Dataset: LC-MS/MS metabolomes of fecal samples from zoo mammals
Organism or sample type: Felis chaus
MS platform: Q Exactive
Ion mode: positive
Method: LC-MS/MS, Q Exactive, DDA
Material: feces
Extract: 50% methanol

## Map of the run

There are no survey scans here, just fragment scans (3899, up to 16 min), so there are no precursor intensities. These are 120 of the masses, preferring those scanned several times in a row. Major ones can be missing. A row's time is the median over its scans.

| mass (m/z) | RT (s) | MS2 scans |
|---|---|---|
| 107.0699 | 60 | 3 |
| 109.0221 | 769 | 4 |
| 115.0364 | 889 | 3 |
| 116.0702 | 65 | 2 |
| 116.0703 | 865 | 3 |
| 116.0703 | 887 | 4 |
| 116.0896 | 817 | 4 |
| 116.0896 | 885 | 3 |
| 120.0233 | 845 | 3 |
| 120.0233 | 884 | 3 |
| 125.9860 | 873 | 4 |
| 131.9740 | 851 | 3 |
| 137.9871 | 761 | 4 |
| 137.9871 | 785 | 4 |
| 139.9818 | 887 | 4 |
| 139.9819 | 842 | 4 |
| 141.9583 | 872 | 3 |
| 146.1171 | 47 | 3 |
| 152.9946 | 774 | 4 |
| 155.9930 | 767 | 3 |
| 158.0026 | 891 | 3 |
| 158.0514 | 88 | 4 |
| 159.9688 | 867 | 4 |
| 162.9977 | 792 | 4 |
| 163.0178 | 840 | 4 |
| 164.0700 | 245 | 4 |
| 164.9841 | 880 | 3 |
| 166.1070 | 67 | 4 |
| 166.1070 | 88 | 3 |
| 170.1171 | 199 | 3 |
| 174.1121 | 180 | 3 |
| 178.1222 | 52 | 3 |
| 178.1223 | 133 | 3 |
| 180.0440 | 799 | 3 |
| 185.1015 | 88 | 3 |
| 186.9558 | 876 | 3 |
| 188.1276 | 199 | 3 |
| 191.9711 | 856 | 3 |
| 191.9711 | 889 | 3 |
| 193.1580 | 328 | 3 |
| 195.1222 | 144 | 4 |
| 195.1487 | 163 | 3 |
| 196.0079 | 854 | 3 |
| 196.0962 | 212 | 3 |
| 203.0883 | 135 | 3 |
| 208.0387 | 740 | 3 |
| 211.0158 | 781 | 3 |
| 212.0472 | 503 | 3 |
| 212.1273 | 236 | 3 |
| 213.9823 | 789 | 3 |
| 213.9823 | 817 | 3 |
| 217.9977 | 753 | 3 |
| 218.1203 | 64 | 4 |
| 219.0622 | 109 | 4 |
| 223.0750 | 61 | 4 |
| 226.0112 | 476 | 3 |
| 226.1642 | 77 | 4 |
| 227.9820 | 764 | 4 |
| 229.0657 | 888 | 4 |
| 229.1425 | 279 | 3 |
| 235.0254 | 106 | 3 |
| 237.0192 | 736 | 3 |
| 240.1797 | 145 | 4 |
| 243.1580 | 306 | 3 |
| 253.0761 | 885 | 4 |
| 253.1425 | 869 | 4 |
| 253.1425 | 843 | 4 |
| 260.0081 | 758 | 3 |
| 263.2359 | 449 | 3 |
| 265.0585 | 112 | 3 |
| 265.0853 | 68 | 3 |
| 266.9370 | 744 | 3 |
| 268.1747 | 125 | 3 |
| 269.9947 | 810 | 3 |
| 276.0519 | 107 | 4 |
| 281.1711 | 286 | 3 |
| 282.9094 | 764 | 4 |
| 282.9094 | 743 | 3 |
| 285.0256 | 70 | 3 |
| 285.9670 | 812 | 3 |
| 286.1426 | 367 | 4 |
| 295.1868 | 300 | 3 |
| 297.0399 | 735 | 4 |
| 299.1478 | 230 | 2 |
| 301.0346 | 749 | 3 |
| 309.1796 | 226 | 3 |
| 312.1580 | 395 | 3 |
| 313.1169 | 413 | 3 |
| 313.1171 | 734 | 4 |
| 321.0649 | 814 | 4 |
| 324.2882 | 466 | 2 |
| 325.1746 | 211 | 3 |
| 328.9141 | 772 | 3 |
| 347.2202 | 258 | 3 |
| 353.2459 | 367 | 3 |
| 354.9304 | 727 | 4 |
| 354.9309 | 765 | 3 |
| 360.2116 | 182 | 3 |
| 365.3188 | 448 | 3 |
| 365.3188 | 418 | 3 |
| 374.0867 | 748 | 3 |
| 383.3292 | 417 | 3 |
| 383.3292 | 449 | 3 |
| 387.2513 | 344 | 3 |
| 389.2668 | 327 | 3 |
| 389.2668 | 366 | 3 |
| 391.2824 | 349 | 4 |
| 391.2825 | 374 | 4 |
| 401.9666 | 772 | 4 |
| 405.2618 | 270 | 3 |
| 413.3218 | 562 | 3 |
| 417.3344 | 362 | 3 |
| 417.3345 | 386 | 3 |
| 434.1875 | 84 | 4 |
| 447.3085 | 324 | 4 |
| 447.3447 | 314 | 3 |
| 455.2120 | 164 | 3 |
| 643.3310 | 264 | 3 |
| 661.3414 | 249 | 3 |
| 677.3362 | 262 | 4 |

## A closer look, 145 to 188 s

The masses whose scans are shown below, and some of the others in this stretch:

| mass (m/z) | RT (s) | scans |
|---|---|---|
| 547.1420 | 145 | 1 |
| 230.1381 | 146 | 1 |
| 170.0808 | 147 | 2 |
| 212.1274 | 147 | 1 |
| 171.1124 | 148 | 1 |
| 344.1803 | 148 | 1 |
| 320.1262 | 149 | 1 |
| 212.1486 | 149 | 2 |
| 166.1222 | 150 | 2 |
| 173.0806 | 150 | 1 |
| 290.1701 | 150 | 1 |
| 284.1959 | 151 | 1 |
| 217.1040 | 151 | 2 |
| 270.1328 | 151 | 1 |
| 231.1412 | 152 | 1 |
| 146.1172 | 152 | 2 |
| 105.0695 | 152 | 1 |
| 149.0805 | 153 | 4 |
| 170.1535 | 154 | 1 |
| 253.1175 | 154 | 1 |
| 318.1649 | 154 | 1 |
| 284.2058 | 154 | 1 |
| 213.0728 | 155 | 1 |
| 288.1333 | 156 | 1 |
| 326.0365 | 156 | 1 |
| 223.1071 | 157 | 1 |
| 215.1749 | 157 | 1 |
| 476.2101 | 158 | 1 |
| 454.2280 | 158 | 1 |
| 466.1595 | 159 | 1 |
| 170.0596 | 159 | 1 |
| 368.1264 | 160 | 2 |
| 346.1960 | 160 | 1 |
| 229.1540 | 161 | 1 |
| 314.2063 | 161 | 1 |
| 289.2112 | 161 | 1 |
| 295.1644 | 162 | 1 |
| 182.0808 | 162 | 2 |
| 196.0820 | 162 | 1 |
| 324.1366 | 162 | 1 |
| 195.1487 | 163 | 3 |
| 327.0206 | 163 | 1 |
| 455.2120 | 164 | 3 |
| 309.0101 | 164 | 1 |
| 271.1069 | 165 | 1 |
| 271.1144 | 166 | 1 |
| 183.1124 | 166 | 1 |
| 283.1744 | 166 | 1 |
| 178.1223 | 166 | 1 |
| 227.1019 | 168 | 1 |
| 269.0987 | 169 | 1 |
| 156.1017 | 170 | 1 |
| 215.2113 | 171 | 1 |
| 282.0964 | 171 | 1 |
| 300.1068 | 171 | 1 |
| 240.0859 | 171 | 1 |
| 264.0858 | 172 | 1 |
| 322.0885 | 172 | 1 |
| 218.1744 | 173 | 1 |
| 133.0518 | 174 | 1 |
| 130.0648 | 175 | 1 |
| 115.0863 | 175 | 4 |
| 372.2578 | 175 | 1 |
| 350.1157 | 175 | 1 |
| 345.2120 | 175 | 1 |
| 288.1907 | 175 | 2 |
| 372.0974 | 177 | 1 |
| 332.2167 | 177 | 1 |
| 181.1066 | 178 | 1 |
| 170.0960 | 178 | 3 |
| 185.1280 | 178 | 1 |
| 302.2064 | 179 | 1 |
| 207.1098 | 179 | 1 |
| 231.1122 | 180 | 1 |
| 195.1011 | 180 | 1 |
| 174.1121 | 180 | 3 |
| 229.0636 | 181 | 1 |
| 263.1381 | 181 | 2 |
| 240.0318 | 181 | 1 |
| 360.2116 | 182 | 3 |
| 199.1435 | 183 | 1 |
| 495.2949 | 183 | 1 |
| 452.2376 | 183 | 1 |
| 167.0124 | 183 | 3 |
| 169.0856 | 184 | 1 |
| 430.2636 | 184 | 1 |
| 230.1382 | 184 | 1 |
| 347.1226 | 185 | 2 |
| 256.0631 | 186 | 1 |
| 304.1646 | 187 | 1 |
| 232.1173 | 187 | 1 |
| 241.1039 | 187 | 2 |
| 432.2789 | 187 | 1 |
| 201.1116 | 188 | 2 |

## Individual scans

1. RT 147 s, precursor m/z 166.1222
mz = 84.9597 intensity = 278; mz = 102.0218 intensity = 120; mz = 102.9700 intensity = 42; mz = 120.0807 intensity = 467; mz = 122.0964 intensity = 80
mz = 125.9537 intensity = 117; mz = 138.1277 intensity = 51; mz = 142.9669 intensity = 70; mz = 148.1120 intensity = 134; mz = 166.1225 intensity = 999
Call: Best ion formula, uncertain: C10H16NO+. Estimated probability 0.86.
Peak formulas, by exact mass: 120.0807 = C8H10N+ loss of C2H6O; 122.0964 = C8H12N+ loss of C2H4O; 138.1277 = C9H16N+ loss of CO; 148.1120 = C10H14N+ loss of H2O; 166.1225 = C10H16NO+ precursor

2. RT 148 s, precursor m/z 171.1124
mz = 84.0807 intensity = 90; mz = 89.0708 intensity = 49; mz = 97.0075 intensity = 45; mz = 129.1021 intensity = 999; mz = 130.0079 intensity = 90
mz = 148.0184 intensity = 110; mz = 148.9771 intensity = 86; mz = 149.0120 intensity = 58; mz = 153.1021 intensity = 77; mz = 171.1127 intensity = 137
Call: Ion C8H15N2O2+, likely [M+H]+ of C8H14N2O2; structure open. Estimated probability 0.77.
Peak formulas, by exact mass: 84.0807 = C5H10N+ loss of C3H5NO2; 89.0708 = C3H9N2O+ loss of C5H6O; 129.1021 = C6H13N2O+ loss of C2H2O; 153.1021 = C8H13N2O+ loss of H2O; 171.1127 = C8H15N2O2+ precursor

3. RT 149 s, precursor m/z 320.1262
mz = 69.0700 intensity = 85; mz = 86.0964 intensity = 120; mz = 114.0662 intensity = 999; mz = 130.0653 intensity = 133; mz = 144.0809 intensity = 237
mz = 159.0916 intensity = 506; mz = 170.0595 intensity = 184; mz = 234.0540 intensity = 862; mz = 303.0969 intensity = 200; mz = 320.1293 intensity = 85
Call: Ion C12H22N3O5S+, likely [M+H]+ of C12H21N3O5S; structure open. Estimated probability 0.70.
Peak formulas, by exact mass: 69.0700 = C5H9+; 86.0964 = C5H12N+; 114.0662 = C4H8N3O+; 130.0653 = C9H8N+; 144.0809 = C10H10N+; 159.0916 = C10H11N2+; 234.0540 = C7H12N3O4S+ loss of C5H10O; 320.1293 = C12H22N3O5S+ precursor

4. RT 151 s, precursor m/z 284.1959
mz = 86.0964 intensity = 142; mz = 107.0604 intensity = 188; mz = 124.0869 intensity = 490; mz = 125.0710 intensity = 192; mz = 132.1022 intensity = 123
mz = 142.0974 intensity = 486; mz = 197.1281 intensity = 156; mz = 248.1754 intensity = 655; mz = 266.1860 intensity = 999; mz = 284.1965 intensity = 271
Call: Ion C14H26N3O3+, likely [M+H]+ of C14H25N3O3; structure open. Estimated probability 0.96.
Structure candidates for C14H25N3O3 [M+H]+, most likely first: 7% CCCCCC(O)CC(=O)NC(CO)Cc1cnc[nH]1 (in silico); 3% CCC(O)CCCCC(=O)NC(CO)Cc1cnc[nH]1 (in silico); 3% O=C(CCCCCCCO)NC(CO)Cc1cnc[nH]1 (in silico); 87% something else
Peak formulas, by exact mass: 86.0964 = C5H12N+; 107.0604 = C6H7N2+; 124.0869 = C6H10N3+; 125.0710 = C6H9N2O+; 132.1022 = C6H14NO2+; 142.0974 = C6H12N3O+; 197.1281 = C10H17N2O2+ loss of C4H9NO; 248.1754 = C14H22N3O+ loss of 2 H2O; 266.1860 = C14H24N3O2+ loss of H2O; 284.1965 = C14H26N3O3+ precursor

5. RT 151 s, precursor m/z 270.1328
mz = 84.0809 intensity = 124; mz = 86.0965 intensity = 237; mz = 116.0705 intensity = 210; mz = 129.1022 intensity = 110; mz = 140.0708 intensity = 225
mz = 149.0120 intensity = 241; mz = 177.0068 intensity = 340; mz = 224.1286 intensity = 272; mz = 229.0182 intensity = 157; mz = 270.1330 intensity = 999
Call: Neutral losses: CH2O2 to 224.1286. Low-mass fragments fit 140.0708 C7H10NO2+, 129.1022 C6H13N2O+, 116.0705 C5H10NO2+, 86.0965 C5H12N+, 84.0809 C5H10N+. Commonly read as 86.0965 (leucine or isoleucine immonium), 84.0809 (lysine or pipecolate immonium), though other structures fit.

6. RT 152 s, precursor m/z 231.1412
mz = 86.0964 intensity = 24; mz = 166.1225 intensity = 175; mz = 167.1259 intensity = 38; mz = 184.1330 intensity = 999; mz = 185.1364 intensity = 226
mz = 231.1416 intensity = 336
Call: Ion C11H20NO4+, likely [M+H]+ of C11H19NO4; structure open. The selected precursor is its M+1 isotope peak. Estimated probability 0.83.

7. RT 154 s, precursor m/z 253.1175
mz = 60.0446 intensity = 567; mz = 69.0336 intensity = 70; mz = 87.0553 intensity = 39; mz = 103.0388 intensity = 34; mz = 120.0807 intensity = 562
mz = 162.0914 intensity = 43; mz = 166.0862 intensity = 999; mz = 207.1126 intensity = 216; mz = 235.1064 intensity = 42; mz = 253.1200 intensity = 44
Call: Tentative: Ser-phe (C12H16N2O4, [M+H]+), NC(CO)C(=O)NC(Cc1ccccc1)C(=O)O, or a close isomer.
Peak formulas, by exact mass: 60.0446 = C2H6NO+; 87.0553 = C3H7N2O+; 120.0807 = C8H10N+; 162.0914 = C10H12NO+ loss of C2H5NO3; 166.0862 = C9H12NO2+ loss of C3H5NO2; 207.1126 = C11H15N2O2+ loss of CH2O2; 253.1200 = C12H17N2O4+ precursor

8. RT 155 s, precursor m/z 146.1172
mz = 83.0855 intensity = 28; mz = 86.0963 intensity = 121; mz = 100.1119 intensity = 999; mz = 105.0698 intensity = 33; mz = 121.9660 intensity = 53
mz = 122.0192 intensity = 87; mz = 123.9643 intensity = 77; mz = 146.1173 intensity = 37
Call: Composition C7H16NO2+; not identified further. Estimated probability 0.99.
Peak formulas, by exact mass: 86.0963 = C5H12N+ loss of C2H4O2; 100.1119 = C6H14N+ loss of CH2O2; 146.1173 = C7H16NO2+ precursor

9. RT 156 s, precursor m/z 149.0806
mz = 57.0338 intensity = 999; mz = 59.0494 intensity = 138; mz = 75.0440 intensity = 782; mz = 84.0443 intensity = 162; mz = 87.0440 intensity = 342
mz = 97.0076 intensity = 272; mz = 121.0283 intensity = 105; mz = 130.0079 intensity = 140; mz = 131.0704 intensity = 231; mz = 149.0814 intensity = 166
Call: Composition C6H13O4+; not identified further. Estimated probability 0.99.
Peak formulas, by exact mass: 57.0338 = C3H5O+ loss of C3H8O3; 59.0494 = C3H7O+ loss of C3H6O3; 75.0440 = C3H7O2+ loss of C3H6O2; 87.0440 = C4H7O2+ loss of C2H6O2; 131.0704 = C6H11O3+ loss of H2O; 149.0814 = C6H13O4+ precursor

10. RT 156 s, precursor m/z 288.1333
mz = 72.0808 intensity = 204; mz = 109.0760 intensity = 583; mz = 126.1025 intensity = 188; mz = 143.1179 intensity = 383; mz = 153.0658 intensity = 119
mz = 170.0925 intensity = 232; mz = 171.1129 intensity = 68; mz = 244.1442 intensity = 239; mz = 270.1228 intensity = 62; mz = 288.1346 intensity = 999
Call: Composition C15H18N3O3+; not identified further. Estimated probability 1.00.
Peak formulas, by exact mass: 72.0808 = C4H10N+; 109.0760 = C6H9N2+; 126.1025 = C6H12N3+; 153.0658 = C7H9N2O2+; 170.0925 = C7H12N3O2+; 244.1442 = C14H18N3O+ loss of CO2; 270.1228 = C15H16N3O2+ loss of H2O; 288.1346 = C15H18N3O3+ precursor

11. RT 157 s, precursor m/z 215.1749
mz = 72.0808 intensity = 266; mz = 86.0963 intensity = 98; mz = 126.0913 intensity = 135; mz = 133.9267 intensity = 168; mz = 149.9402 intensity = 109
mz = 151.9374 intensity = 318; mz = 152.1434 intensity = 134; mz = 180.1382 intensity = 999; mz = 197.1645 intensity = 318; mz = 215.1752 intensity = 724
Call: Best ion formula, uncertain: C11H23N2O2+. The call may need more than this one scan. Estimated probability 0.64.
Peak formulas, by exact mass: 72.0808 = C4H10N+; 86.0963 = C5H12N+; 126.0913 = C7H12NO+ loss of C4H11NO; 152.1434 = C10H18N+ loss of CH5NO2; 180.1382 = C11H18NO+ loss of H2O + NH3; 197.1645 = C11H21N2O+ loss of H2O; 215.1752 = C11H23N2O2+ precursor

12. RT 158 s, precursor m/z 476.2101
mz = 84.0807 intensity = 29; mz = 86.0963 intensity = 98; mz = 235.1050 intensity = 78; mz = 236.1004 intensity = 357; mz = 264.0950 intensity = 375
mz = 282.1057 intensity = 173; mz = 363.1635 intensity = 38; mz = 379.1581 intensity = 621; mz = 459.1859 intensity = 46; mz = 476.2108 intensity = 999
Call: Ion C20H31N5NaO7+, likely [M+Na]+ of C20H31N5O7; structure open. Estimated probability 0.99.
Structure candidates for C20H31N5O7 [M+Na]+, most likely first: 11% NC(=O)CCC(NC(=O)C1CC(O)CN1)C(=O)N1CCCC1C(=O)N1CCCC1C(=O)O (in silico); 6% CC(=O)NC(C)C(=O)NC(CCC(N)=O)C(=O)N1CCCC1C(=O)N1CCCC1C(=O)O (in silico); 83% something else
Peak formulas, by exact mass: 84.0807 = C5H10N+; 86.0963 = C5H12N+; 235.1050 = C10H16N2NaO3+; 236.1004 = C9H15N3NaO3+; 264.0950 = C10H15N3NaO4+; 282.1057 = C10H17N3NaO5+; 363.1635 = C15H24N4NaO5+; 379.1581 = C15H24N4NaO6+ loss of C5H7NO; 459.1859 = C20H28N4NaO7+ loss of NH3; 476.2108 = C20H31N5NaO7+ precursor

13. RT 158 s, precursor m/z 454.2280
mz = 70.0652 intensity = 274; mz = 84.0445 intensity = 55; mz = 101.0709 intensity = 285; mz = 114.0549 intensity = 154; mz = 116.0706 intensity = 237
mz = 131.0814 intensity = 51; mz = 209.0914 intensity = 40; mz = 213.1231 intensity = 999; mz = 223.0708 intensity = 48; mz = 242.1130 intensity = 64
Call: Comes out with scan 12, and the two masses fit one molecule, C20H31N5O7, as [M+Na]+ there and [M+H]+ here. That would make the ion C20H32N5O7+.
Peak formulas, by exact mass: 70.0652 = C4H8N+; 84.0445 = C4H6NO+; 101.0709 = C4H9N2O+; 114.0549 = C5H8NO2+; 116.0706 = C5H10NO2+; 131.0814 = C5H11N2O2+; 209.0914 = C10H13N2O3+; 213.1231 = C10H17N2O3+; 223.0708 = C10H11N2O4+; 242.1130 = C10H16N3O4+

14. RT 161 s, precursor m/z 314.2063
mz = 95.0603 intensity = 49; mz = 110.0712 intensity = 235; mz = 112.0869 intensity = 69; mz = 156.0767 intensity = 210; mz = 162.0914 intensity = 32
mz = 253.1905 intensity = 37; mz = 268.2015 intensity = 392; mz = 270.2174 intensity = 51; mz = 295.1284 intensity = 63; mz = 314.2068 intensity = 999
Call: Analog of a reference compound (CCCCCCCC(C)NC(Cc1cnc[nH]1)C(=O)O); mass difference +31.9898, +O2. Ion C15H28N3O4+, neutral C15H27N3O4. Likely change: two more oxygens. The formula is firmer than the structure.
Peak formulas, by exact mass: 95.0603 = C5H7N2+; 110.0712 = C5H8N3+; 112.0869 = C5H10N3+; 156.0767 = C6H10N3O2+; 268.2015 = C14H26N3O2+ loss of CH2O2; 270.2174 = C14H28N3O2+ loss of CO2; 314.2068 = C15H28N3O4+ precursor

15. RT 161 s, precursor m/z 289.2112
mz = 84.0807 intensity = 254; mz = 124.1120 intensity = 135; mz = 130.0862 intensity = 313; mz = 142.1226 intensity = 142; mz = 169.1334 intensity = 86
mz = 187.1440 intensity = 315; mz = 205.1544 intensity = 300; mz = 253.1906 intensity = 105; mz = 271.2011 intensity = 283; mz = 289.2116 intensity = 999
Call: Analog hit: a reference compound | CC(=O)NC(CCCCNC(C)CO)C(=O)O | [M+H]+ | delta +42.0470 | +C3H6. So [M+H]+ of C14H28N2O4. The link is tentative.
Peak formulas, by exact mass: 84.0807 = C5H10N+; 124.1120 = C8H14N+; 130.0862 = C6H12NO2+; 142.1226 = C8H16NO+; 169.1334 = C9H17N2O+; 187.1440 = C9H19N2O2+; 205.1544 = C9H21N2O3+ loss of C5H8O; 253.1906 = C14H25N2O2+ loss of 2 H2O; 271.2011 = C14H27N2O3+ loss of H2O; 289.2116 = C14H29N2O4+ precursor

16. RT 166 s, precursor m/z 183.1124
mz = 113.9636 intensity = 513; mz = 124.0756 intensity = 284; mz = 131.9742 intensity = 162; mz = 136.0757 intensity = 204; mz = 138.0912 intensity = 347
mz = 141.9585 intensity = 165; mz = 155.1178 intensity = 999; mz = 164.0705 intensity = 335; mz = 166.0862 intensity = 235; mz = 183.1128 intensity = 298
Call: Composition C9H15N2O2+; not identified further. May be an in-source fragment. Estimated probability 0.91.
Peak formulas, by exact mass: 124.0756 = C7H10NO+ loss of C2H5NO; 136.0757 = C8H10NO+ loss of CH5NO; 138.0912 = C8H12NO+ loss of CH3NO; 155.1178 = C8H15N2O+ loss of CO; 166.0862 = C9H12NO2+ loss of NH3; 183.1128 = C9H15N2O2+ precursor

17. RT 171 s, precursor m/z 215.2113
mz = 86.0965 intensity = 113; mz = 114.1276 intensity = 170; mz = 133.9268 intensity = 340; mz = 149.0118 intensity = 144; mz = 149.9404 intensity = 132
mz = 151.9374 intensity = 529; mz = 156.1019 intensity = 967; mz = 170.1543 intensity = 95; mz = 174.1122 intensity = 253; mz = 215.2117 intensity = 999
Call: Low-mass fragments fit 170.1543 C10H20NO+, 114.1276 C7H16N+, 86.0965 C5H12N+.

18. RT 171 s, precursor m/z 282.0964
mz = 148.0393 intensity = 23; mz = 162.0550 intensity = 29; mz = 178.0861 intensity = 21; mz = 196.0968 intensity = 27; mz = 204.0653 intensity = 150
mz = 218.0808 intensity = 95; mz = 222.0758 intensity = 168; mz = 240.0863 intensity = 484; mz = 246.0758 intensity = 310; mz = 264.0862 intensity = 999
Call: Ion C13H16NO6+, likely [M+H]+ of C13H15NO6; structure open. Estimated probability 0.87.
Peak formulas, by exact mass: 204.0653 = C11H10NO3+ loss of C2H6O3; 218.0808 = C12H12NO3+ loss of CH2O2 + H2O; 222.0758 = C11H12NO4+ loss of C2H4O2; 240.0863 = C11H14NO5+ loss of C2H2O; 246.0758 = C13H12NO4+ loss of 2 H2O; 264.0862 = C13H14NO5+ loss of H2O

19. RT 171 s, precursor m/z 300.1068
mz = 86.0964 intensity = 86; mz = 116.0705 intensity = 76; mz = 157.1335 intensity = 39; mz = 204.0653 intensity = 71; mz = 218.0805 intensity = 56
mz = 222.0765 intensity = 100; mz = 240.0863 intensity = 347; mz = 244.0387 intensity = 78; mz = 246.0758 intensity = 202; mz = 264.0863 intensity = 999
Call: Composition C13H18NO7+; not identified further. Estimated probability 0.96.
Peak formulas, by exact mass: 86.0964 = C5H12N+; 116.0705 = C5H10NO2+; 204.0653 = C11H10NO3+; 218.0805 = C12H12NO3+; 222.0765 = C11H12NO4+ loss of C2H6O3; 240.0863 = C11H14NO5+ loss of C2H4O2; 246.0758 = C13H12NO4+ loss of 3 H2O; 264.0863 = C13H14NO5+ loss of 2 H2O

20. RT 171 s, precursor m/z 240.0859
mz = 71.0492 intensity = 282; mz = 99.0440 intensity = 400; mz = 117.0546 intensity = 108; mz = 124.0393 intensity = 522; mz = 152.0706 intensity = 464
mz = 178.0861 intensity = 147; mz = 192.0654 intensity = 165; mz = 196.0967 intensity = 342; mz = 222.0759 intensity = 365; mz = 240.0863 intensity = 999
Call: Composition C11H14NO5+; not identified further. Estimated probability 0.98.
Peak formulas, by exact mass: 71.0492 = C4H7O+; 99.0440 = C5H7O2+; 117.0546 = C5H9O3+; 124.0393 = C6H6NO2+; 152.0706 = C8H10NO2+ loss of C3H4O3; 178.0861 = C10H12NO2+ loss of CH2O3; 192.0654 = C10H10NO3+ loss of CH4O2; 196.0967 = C10H14NO3+ loss of CO2; 222.0759 = C11H12NO4+ loss of H2O; 240.0863 = C11H14NO5+ precursor

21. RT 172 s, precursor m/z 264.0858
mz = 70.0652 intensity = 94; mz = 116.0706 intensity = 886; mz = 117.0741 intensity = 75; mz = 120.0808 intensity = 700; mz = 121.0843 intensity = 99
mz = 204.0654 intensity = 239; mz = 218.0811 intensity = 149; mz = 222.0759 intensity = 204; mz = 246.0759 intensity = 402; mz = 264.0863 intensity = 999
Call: Comes out with scan 18, and together they fit one molecule, C13H15NO6, as [M+H]+ there and [M+H-H2O]+ here. The ion is then C13H14NO5+.
Peak formulas, by exact mass: 70.0652 = C4H8N+; 116.0706 = C5H10NO2+; 120.0808 = C8H10N+; 204.0654 = C11H10NO3+ loss of C2H4O2; 218.0811 = C12H12NO3+ loss of CH2O2; 222.0759 = C11H12NO4+ loss of C2H2O; 246.0759 = C13H12NO4+ loss of H2O; 264.0863 = C13H14NO5+ precursor

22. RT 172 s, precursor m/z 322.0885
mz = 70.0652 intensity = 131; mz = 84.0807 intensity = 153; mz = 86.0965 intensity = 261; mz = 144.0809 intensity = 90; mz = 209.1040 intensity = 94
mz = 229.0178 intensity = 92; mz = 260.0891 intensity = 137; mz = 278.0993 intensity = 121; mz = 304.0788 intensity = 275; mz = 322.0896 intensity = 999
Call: Composition C13H17NNaO7+; not identified further. This ion alone may not settle the call. Estimated probability 0.92.
Peak formulas, by exact mass: 70.0652 = C4H8N+; 84.0807 = C5H10N+; 86.0965 = C5H12N+; 144.0809 = C10H10N+; 209.1040 = C11H15NO3+•; 260.0891 = C12H15NNaO4+ loss of CH2O3; 278.0993 = C12H17NNaO5+ loss of CO2; 304.0788 = C13H15NNaO6+ loss of H2O; 322.0896 = C13H17NNaO7+ precursor

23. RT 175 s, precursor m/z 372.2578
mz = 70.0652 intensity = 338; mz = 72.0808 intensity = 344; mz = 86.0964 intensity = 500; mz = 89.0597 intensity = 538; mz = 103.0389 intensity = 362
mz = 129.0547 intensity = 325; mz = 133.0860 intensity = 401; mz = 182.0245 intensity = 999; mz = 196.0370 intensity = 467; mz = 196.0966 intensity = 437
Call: Best ion formula, uncertain: C16H38NO8+. A better scan would help confirm this. Estimated probability 0.81.
Peak formulas, by exact mass: 89.0597 = C4H9O2+; 103.0389 = C4H7O3+; 129.0547 = C6H9O3+; 133.0860 = C6H13O3+; 196.0966 = C10H14NO3+

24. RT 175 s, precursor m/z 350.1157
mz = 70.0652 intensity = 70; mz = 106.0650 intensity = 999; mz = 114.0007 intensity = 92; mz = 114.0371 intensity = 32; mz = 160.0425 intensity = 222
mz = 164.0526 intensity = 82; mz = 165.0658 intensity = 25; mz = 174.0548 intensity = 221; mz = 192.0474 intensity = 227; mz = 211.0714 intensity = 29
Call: Ampicillin, C16H19N3O4S, [M+H]+, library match (level 2). SMILES CC1(C)SC2C(NC(=O)C(N)c3ccccc3)C(=O)N2C1C(=O)O.
Peak formulas, by exact mass: 70.0652 = C4H8N+; 106.0650 = C7H8N+ (piece *C(N)c1ccccc1); 114.0007 = C4H4NOS+; 114.0371 = C5H8NS+; 160.0425 = C6H10NO2S+; 164.0526 = C9H10NS+; 165.0658 = C8H9N2O2+; 174.0548 = C10H8NO2+; 192.0474 = C10H10NOS+; 211.0714 = C9H11N2O4+

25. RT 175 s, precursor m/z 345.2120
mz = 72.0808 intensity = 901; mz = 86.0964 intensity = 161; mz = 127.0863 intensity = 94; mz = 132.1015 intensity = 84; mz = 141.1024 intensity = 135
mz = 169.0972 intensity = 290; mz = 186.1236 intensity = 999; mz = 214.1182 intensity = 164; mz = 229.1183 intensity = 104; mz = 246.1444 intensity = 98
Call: Ion C15H29N4O5+, likely [M+H]+ of C15H28N4O5; structure open. Estimated probability 0.89.
Structure candidates for C15H28N4O5 [M+H]+, most likely first: 17% Val-Asn-Ile, CCC(C)C(NC(=O)C(CC(N)=O)NC(=O)C(N)C(C)C)C(=O)O; 14% Val-Asn-Leu, CC(C)CC(NC(=O)C(CC(N)=O)NC(=O)C(N)C(C)C)C(=O)O; 69% something else
Peak formulas, by exact mass: 72.0808 = C4H10N+; 86.0964 = C5H12N+; 127.0863 = C6H11N2O+; 132.1015 = C6H14NO2+; 141.1024 = C7H13N2O+; 169.0972 = C8H13N2O2+; 186.1236 = C8H16N3O2+; 214.1182 = C9H16N3O3+; 229.1183 = C10H17N2O4+; 246.1444 = C10H20N3O4+ loss of C5H9NO

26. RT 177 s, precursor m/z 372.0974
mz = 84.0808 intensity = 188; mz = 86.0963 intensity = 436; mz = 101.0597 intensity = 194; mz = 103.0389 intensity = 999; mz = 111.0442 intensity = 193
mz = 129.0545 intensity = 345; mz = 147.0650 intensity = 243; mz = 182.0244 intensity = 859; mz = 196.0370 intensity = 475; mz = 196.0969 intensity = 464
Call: Appears at about the same time as scan 24, and the two masses fit one molecule, C16H19N3O4S, as [M+H]+ there and [M+Na]+ here. Tentatively Ampicillin, CC1(C)SC2C(NC(=O)C(N)c3ccccc3)C(=O)N2C1C(=O)O or a related isomer (C16H19N3O4S, [M+Na]+). Estimated probability 0.56.
Peak formulas, by exact mass: 84.0808 = C5H10N+; 86.0963 = C5H12N+; 101.0597 = C5H9O2+; 103.0389 = C4H7O3+; 111.0442 = C6H7O2+; 129.0545 = C6H9O3+; 147.0650 = C6H11O4+; 196.0370 = C10H7NNaO2+; 196.0969 = C10H14NO3+

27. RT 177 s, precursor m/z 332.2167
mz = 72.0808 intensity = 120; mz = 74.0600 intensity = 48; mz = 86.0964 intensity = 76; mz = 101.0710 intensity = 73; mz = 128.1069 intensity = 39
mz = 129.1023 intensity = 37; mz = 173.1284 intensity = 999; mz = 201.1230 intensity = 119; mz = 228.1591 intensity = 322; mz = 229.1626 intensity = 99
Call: Ion C15H30N3O5+, likely [M+H]+ of C15H29N3O5; structure open. Estimated probability 0.96.
Structure candidates for C15H29N3O5 [M+H]+, most likely first: 21% Thr-Val-Leu, CC(C)CC(NC(=O)C(NC(=O)C(N)C(C)O)C(C)C)C(=O)O; 9% Thr-Val-Ile, CCC(C)C(NC(=O)C(NC(=O)C(N)C(C)O)C(C)C)C(=O)O; 70% something else
Peak formulas, by exact mass: 72.0808 = C4H10N+; 74.0600 = C3H8NO+; 86.0964 = C5H12N+; 101.0710 = C4H9N2O+; 173.1284 = C8H17N2O2+; 201.1230 = C9H17N2O3+; 228.1591 = C12H22NO3+

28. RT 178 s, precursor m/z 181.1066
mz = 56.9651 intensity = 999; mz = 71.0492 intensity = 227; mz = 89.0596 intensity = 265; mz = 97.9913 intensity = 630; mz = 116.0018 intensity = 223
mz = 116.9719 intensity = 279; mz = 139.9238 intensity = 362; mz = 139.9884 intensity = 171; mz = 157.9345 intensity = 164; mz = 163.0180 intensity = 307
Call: Ion C7H17O5+, likely [M+H]+ of C7H16O5; structure open. Much of the strong signal is not assigned to this ion.

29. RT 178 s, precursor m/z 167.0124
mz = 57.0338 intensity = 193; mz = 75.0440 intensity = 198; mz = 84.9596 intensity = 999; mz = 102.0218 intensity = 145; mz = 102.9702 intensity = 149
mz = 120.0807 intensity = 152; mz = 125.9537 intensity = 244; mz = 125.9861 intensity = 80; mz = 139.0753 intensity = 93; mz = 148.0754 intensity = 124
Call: Reads as inorganic or metal-containing ion. A better scan would help confirm this. Estimated probability 0.78.

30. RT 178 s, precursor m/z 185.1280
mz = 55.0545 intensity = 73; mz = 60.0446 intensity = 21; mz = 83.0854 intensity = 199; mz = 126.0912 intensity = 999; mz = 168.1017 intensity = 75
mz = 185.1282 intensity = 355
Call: Composition C9H17N2O2+; not identified further. Estimated probability 0.94.
Peak formulas, by exact mass: 55.0545 = C4H7+; 83.0854 = C6H11+; 126.0912 = C7H12NO+ loss of C2H5NO; 168.1017 = C9H14NO2+ loss of NH3; 185.1282 = C9H17N2O2+ precursor

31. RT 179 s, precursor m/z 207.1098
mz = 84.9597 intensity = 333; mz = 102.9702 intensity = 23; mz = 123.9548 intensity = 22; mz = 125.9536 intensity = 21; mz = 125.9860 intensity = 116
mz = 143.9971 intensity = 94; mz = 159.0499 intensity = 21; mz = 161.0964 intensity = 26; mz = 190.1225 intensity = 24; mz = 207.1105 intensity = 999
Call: Composition C9H16N2NaO2+; not identified further. This ion alone may not settle the call.

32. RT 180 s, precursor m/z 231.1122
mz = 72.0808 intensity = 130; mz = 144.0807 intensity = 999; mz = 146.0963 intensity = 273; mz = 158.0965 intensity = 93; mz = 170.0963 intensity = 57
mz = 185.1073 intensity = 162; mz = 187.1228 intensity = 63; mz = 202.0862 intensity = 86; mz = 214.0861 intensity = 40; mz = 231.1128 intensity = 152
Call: Ion C13H15N2O2+, likely [M+H]+ of C13H14N2O2; structure open. Estimated probability 0.94.
Peak formulas, by exact mass: 72.0808 = C4H10N+; 144.0807 = C10H10N+ loss of C3H5NO2; 146.0963 = C10H12N+ loss of C3H3NO2; 158.0965 = C11H12N+ loss of C2H3NO2; 170.0963 = C12H12N+ loss of CH3NO2; 185.1073 = C12H13N2+ loss of CH2O2; 187.1228 = C12H15N2+ loss of CO2; 202.0862 = C12H12NO2+ loss of CH3N; 214.0861 = C13H12NO2+ loss of NH3; 231.1128 = C13H15N2O2+ precursor

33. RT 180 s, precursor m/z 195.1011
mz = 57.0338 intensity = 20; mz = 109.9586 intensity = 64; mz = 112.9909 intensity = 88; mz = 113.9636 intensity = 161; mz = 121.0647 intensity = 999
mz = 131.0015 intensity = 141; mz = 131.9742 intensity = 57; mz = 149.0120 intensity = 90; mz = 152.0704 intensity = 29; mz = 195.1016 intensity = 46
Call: Low-mass fragments fit 121.0647 C8H9O+. Tentative formulas, best first: C11H15O3+, score 0.17.

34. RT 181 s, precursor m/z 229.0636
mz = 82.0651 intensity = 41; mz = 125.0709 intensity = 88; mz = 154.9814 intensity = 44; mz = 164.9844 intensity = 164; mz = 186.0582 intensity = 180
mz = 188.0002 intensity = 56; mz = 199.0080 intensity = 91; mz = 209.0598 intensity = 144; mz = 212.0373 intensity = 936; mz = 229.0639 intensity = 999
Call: Likely iron adduct ion: FeC11H18Na+. Estimated probability 0.83.

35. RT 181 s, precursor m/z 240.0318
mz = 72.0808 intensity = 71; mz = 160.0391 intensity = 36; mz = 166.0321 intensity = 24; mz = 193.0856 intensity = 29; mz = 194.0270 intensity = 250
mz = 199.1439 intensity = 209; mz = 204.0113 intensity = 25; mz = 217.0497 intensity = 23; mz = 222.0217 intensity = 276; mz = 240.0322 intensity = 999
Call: Neutral losses: H2O to 222.0217, CH2O2 to 194.0270.

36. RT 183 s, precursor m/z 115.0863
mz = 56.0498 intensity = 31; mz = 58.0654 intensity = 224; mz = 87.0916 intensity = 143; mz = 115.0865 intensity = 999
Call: Tentatively 1,3-Dimethyl-2-imidazolidinone, CN1CCN(C)C1=O (C5H10N2O, [M+H]+). Estimated probability 0.68.
Structure candidates for C5H10N2O [M+H]+, most likely first: 68% 1,3-Dimethyl-2-imidazolidinone, CN1CCN(C)C1=O; 7% 1-methylpiperazin-2-one, CN1CCNCC1=O; 25% something else
Peak formulas, by exact mass: 56.0498 = C3H6N+ loss of C2H5NO; 58.0654 = C3H8N+ loss of C2H3NO; 87.0916 = C4H11N2+ loss of CO; 115.0865 = C5H11N2O+ precursor

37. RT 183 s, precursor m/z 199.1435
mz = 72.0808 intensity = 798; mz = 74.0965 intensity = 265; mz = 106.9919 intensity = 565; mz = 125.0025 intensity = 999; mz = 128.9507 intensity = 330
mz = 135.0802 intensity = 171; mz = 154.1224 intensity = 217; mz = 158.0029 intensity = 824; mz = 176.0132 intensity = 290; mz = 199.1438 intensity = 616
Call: Best ion formula, uncertain: C10H19N2O2+. Much of the strong signal is not assigned to this ion.

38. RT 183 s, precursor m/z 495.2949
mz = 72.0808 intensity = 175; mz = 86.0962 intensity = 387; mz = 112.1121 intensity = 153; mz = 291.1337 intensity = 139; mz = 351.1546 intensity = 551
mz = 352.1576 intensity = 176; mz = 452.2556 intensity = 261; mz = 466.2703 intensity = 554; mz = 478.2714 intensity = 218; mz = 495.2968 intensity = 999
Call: Ion C28H39N4O4+, likely [M+H]+ of C28H38N4O4; structure open. A better scan would help confirm this. Estimated probability 0.86.
Structure candidates for C28H38N4O4 [M+H]+, most likely first: 9% O=C1CC2NCCCNCCCCN(CCCN1)C(=O)CCc1ccc(O)c(c1)Oc1ccc2cc1 (in silico); 3% O=C1CC(c2ccc(O)cc2)NCCCNCCCCN(C(=O)C=Cc2ccc(O)cc2)CCCN1; 88% something else
Peak formulas, by exact mass: 72.0808 = C4H10N+; 86.0962 = C5H12N+; 112.1121 = C7H14N+; 291.1337 = C15H19N2O4+; 452.2556 = C26H34N3O4+ loss of C2H5N; 466.2703 = C27H36N3O4+ loss of CH3N; 478.2714 = C28H36N3O4+ loss of NH3; 495.2968 = C28H39N4O4+ precursor

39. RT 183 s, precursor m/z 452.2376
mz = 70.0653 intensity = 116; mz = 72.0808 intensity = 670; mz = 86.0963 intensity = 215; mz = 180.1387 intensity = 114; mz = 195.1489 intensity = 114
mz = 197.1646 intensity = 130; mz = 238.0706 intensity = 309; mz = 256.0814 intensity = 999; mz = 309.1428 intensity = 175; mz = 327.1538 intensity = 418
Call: Best ion formula, uncertain: C22H34N3O7+. Estimated probability 0.70.
Peak formulas, by exact mass: 70.0653 = C4H8N+; 72.0808 = C4H10N+; 86.0963 = C5H12N+; 180.1387 = C11H18NO+; 195.1489 = C11H19N2O+; 197.1646 = C11H21N2O+; 238.0706 = C11H12NO5+; 256.0814 = C11H14NO6+; 327.1538 = C15H23N2O6+

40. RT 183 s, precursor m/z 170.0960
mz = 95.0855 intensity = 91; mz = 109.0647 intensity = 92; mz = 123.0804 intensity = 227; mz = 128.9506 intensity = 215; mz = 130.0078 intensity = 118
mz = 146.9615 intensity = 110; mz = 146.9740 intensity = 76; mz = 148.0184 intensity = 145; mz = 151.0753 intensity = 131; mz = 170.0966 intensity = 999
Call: Best ion formula, uncertain: C12H12N+.

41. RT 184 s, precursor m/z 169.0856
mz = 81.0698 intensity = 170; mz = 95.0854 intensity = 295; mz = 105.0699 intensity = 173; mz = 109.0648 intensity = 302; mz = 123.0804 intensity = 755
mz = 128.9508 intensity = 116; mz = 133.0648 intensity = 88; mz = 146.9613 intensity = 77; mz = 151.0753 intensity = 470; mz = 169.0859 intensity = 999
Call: Composition C9H13O3+; not identified further. Estimated probability 1.00.
Structure candidates for C9H12O3 [M+H]+, most likely first: 18% 3-methyl-2-(3-oxobutyl)-2H-furan-5-one, CC(=O)CCC1OC(=O)C=C1C; 4% Epoxyoxophorone, CC1(C)CC(=O)C2OC2(C)C1=O; 3% 2-(3-oxobutyl)cyclopentane-1,3-dione, CC(=O)CCC1C(=O)CCC1=O; 3% CC(=O)CCC1=C(C)COC1=O (in silico); 72% something else
Peak formulas, by exact mass: 81.0698 = C6H9+ loss of C3H4O3; 95.0854 = C7H11+ loss of C2H2O3; 105.0699 = C8H9+ loss of CH2O2 + H2O; 109.0648 = C7H9O+ loss of C2H4O2; 123.0804 = C8H11O+ loss of CH2O2; 133.0648 = C9H9O+ loss of 2 H2O; 151.0753 = C9H11O2+ loss of H2O; 169.0859 = C9H13O3+ precursor

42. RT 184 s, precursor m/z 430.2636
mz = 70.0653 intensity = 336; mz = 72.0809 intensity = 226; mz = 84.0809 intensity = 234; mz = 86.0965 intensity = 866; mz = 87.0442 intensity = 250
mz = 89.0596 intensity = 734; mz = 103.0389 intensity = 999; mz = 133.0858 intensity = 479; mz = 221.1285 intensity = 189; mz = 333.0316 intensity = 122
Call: Composition C18H40NO10+; not identified further. A better scan would help confirm this. Estimated probability 0.92.
Peak formulas, by exact mass: 87.0442 = C4H7O2+; 89.0596 = C4H9O2+; 103.0389 = C4H7O3+; 133.0858 = C6H13O3+

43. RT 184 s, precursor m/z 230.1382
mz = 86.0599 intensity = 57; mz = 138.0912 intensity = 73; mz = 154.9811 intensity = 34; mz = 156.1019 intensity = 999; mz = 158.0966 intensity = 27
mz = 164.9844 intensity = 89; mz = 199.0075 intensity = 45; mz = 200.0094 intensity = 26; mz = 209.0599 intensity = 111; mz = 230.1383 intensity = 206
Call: Ion C11H20NO4+, likely [M+H]+ of C11H19NO4; structure open. A better scan would help confirm this. Estimated probability 0.82.
Peak formulas, by exact mass: 86.0599 = C4H8NO+; 138.0912 = C8H12NO+ loss of C3H8O3; 156.1019 = C8H14NO2+ loss of C3H6O2; 230.1383 = C11H20NO4+ precursor

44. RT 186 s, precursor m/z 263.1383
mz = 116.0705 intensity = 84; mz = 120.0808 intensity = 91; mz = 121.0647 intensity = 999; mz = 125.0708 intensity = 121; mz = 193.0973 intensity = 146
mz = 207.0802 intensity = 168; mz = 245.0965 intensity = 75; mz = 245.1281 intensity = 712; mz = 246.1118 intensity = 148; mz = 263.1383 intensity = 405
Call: Best ion formula, uncertain: C14H19N2O3+. Estimated probability 0.53.
Peak formulas, by exact mass: 116.0705 = C5H10NO2+; 120.0808 = C8H10N+; 121.0647 = C8H9O+; 125.0708 = C6H9N2O+; 193.0973 = C10H13N2O2+ loss of C4H6O; 245.1281 = C14H17N2O2+ loss of H2O; 246.1118 = C14H16NO3+ loss of NH3; 263.1383 = C14H19N2O3+ precursor

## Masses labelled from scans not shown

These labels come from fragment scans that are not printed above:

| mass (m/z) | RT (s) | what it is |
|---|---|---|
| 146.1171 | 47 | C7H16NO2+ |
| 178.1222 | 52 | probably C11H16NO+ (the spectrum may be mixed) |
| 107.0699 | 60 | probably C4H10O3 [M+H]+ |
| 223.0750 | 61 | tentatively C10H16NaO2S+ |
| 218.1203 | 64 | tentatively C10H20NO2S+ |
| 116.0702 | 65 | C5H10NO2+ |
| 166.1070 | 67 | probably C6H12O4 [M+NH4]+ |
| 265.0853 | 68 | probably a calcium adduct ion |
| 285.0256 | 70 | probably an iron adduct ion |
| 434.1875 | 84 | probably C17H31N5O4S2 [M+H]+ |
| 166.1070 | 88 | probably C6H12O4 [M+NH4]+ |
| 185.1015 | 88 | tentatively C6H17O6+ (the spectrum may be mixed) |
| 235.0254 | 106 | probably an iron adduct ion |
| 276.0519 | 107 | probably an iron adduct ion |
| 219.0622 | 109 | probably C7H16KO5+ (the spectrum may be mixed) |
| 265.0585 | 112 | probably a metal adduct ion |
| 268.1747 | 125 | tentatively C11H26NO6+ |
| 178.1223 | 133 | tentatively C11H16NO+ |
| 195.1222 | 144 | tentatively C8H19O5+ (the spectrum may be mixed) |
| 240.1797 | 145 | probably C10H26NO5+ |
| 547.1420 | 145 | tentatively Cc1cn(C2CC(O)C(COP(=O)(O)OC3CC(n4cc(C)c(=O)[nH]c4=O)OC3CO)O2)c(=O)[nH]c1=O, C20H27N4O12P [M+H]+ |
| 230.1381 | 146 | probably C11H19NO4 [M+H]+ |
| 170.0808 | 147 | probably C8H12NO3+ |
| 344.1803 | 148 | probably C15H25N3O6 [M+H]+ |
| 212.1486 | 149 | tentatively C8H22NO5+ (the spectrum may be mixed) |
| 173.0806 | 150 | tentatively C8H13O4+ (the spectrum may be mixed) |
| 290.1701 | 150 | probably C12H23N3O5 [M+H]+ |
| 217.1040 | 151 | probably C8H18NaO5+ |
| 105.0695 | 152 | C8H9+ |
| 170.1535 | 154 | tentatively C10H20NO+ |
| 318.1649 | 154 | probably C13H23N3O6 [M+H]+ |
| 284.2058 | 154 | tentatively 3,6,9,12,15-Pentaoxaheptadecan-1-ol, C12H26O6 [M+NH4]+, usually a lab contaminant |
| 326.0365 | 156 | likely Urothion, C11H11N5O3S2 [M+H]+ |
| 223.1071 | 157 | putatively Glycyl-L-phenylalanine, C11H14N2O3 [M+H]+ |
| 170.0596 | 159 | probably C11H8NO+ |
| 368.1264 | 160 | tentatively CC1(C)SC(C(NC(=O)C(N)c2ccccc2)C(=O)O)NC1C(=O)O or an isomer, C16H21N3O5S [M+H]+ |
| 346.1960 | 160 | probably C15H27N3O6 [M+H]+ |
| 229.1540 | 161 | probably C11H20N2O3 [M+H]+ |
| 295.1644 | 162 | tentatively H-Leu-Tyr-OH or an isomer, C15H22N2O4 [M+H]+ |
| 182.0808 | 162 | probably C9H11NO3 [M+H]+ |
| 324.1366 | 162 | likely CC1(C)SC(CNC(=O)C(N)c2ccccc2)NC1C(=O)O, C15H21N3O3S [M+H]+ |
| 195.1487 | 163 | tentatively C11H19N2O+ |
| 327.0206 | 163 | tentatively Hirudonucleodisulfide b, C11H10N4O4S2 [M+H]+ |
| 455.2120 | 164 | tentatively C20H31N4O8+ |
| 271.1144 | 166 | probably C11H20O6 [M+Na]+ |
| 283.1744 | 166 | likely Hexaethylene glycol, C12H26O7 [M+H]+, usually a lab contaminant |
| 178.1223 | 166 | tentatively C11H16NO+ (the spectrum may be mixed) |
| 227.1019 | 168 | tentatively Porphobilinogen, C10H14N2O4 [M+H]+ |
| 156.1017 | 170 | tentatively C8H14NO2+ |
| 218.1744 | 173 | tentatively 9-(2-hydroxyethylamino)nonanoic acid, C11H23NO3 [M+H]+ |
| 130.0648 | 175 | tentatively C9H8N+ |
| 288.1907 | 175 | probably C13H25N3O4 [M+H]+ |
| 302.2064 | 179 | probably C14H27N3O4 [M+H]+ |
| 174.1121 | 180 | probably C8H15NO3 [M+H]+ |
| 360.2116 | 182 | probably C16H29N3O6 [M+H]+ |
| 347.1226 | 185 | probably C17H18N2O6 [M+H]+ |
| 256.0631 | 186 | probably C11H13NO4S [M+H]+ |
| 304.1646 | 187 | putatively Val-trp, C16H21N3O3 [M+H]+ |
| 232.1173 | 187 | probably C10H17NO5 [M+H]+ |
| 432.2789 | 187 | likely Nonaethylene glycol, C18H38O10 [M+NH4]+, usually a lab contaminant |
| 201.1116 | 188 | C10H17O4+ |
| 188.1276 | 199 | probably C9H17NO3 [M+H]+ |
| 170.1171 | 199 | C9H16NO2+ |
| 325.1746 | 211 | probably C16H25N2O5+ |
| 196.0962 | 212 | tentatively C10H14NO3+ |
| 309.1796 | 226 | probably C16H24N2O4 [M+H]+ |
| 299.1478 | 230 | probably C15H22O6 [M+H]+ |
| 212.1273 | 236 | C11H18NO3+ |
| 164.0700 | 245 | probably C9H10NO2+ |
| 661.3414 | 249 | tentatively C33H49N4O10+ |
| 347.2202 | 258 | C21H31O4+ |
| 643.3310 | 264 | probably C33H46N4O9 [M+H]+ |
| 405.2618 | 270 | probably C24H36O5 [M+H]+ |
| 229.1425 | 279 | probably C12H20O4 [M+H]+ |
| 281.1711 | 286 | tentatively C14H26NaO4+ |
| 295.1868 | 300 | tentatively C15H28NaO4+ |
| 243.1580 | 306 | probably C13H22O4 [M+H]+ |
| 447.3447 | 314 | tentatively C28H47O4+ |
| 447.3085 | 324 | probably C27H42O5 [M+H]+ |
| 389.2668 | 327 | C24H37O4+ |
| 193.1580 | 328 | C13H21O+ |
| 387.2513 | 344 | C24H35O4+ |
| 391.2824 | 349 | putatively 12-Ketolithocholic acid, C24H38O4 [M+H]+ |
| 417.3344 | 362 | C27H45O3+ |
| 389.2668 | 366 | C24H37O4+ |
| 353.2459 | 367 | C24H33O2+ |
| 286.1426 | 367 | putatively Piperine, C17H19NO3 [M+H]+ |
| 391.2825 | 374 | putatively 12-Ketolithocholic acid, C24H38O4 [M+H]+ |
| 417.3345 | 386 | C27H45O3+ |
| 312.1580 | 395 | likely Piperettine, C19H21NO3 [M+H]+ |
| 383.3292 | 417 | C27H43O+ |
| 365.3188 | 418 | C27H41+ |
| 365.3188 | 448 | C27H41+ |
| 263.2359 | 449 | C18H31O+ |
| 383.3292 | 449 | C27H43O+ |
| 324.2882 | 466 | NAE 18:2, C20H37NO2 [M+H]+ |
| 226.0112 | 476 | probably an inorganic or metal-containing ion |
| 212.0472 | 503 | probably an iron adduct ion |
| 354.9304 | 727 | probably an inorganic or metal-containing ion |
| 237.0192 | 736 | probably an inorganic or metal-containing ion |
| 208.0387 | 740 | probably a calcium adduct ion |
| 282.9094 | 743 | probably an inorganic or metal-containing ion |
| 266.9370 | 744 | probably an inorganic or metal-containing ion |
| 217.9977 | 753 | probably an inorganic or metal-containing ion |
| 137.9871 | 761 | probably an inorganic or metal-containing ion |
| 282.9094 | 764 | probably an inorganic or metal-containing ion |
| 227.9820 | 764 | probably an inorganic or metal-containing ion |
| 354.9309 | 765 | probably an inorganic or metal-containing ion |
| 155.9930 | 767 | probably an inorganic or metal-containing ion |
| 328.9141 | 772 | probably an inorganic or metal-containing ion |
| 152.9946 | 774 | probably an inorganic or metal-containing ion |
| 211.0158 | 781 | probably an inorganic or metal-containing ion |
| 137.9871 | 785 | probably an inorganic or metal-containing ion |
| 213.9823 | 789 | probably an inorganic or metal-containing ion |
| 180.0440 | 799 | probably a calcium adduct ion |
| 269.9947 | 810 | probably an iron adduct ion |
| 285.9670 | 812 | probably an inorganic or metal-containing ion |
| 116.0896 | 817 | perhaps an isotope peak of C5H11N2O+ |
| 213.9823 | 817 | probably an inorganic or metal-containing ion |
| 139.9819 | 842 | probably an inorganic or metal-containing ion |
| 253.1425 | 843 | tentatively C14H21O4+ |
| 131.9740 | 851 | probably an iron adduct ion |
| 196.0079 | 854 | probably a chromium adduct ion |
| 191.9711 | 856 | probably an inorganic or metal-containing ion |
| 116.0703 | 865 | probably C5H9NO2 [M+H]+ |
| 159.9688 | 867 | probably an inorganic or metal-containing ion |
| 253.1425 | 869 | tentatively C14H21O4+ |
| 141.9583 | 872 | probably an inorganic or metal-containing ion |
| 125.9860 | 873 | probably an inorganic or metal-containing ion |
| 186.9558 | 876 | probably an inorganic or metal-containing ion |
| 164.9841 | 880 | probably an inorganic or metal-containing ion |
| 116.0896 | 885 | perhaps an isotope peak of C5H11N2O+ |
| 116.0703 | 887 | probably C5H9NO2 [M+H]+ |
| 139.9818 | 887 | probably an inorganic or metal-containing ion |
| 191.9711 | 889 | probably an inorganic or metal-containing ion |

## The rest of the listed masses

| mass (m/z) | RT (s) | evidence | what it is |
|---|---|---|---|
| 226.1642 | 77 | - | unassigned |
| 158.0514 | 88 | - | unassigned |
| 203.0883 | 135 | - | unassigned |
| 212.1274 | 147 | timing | probably [M+H-H2O]+ of the molecule that gives 230.1381 (C11H19NO4) |
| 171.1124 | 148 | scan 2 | probably C8H14N2O2 [M+H]+ |
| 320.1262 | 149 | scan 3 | probably C12H21N3O5S [M+H]+ |
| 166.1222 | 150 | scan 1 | tentatively C10H16NO+ |
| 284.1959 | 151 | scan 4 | probably C14H25N3O3 [M+H]+ |
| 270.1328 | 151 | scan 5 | unassigned |
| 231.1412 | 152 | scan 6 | perhaps an isotope peak of C11H20NO4+ |
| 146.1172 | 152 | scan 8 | C7H16NO2+ |
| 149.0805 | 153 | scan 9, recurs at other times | C6H13O4+ (perhaps background, or a peak's tail) |
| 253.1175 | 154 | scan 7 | tentatively Ser-phe or an isomer, C12H16N2O4 [M+H]+ |
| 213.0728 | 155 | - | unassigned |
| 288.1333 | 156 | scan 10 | C15H18N3O3+ |
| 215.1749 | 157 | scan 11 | tentatively C11H23N2O2+ |
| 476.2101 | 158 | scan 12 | probably C20H31N5O7 [M+Na]+ |
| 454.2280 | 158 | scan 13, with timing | probably [M+H]+ of the molecule that gives 476.2101 (C20H31N5O7) |
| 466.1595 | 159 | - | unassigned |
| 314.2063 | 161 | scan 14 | C15H28N3O4+ |
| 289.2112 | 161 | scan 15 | probably C14H28N2O4 [M+H]+ |
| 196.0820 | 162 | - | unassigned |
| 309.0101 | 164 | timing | probably [M+H-H2O]+ of the molecule that gives 327.0206 (tentatively Hirudonucleodisulfide b) |
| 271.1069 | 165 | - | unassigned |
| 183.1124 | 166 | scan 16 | probably C9H15N2O2+ |
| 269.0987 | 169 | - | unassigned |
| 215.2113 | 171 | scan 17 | unassigned |
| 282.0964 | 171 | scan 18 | probably C13H15NO6 [M+H]+ |
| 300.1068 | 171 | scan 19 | C13H18NO7+ |
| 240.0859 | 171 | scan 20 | C11H14NO5+ |
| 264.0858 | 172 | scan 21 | C13H14NO5+ |
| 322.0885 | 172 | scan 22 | probably C13H17NNaO7+ |
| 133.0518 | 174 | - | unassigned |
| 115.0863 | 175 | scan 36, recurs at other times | tentatively 1,3-Dimethyl-2-imidazolidinone, C5H10N2O [M+H]+ (perhaps background, or a peak's tail) |
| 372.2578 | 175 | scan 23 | tentatively C16H38NO8+ |
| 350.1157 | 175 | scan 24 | putatively Ampicillin, C16H19N3O4S [M+H]+ |
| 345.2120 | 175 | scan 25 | probably C15H28N4O5 [M+H]+ |
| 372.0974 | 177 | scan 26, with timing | probably [M+Na]+ of the molecule that gives 350.1157 (putatively Ampicillin) |
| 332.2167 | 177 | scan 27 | probably C15H29N3O5 [M+H]+ |
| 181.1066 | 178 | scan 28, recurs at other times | probably C7H16O5 [M+H]+ (the spectrum may be mixed) (perhaps background, or a peak's tail) |
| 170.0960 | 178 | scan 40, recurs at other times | tentatively C12H12N+ (perhaps background, or a peak's tail) |
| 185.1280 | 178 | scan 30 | C9H17N2O2+ |
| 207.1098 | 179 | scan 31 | probably C9H16N2NaO2+ |
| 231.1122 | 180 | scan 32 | probably C13H14N2O2 [M+H]+ |
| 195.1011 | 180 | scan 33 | unassigned |
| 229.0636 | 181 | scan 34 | probably an iron adduct ion |
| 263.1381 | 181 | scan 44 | tentatively C14H19N2O3+ |
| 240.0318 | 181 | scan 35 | unassigned |
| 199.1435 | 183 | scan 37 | tentatively C10H19N2O2+ (the spectrum may be mixed) |
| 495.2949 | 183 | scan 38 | probably C28H38N4O4 [M+H]+ |
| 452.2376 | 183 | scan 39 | tentatively C22H34N3O7+ |
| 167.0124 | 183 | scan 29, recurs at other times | probably an inorganic or metal-containing ion (perhaps background, or a peak's tail) |
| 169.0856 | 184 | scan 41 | C9H13O3+ |
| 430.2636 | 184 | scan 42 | probably C18H40NO10+ |
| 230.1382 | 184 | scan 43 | probably C11H19NO4 [M+H]+ |
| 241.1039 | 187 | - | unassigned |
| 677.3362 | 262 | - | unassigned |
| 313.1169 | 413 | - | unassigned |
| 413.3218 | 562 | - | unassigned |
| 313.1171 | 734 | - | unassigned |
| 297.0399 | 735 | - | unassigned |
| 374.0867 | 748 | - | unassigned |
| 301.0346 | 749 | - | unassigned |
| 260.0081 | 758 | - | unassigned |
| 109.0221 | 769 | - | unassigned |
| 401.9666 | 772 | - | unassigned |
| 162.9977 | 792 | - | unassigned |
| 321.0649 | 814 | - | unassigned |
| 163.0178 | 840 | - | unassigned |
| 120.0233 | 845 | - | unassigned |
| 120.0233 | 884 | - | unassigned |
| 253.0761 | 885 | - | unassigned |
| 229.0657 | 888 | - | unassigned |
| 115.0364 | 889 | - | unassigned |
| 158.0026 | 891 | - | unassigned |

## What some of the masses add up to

- At 146 s, 2 masses probably come from one molecule, C11H19NO4: 230.1381 [M+H]+ and 212.1274 [M+H-H2O]+.
- At 158 s, 2 masses probably come from one molecule, C20H31N5O7: 476.2101 [M+Na]+ and 454.2280 [M+H]+.
- At 163 s, 2 masses probably come from one molecule, tentatively Hirudonucleodisulfide b (C11H10N4O4S2): 327.0206 [M+H]+ and 309.0101 [M+H-H2O]+.
- At 175 s, 2 masses probably come from one molecule, putatively Ampicillin (C16H19N3O4S): 350.1157 [M+H]+ and 372.0974 [M+Na]+.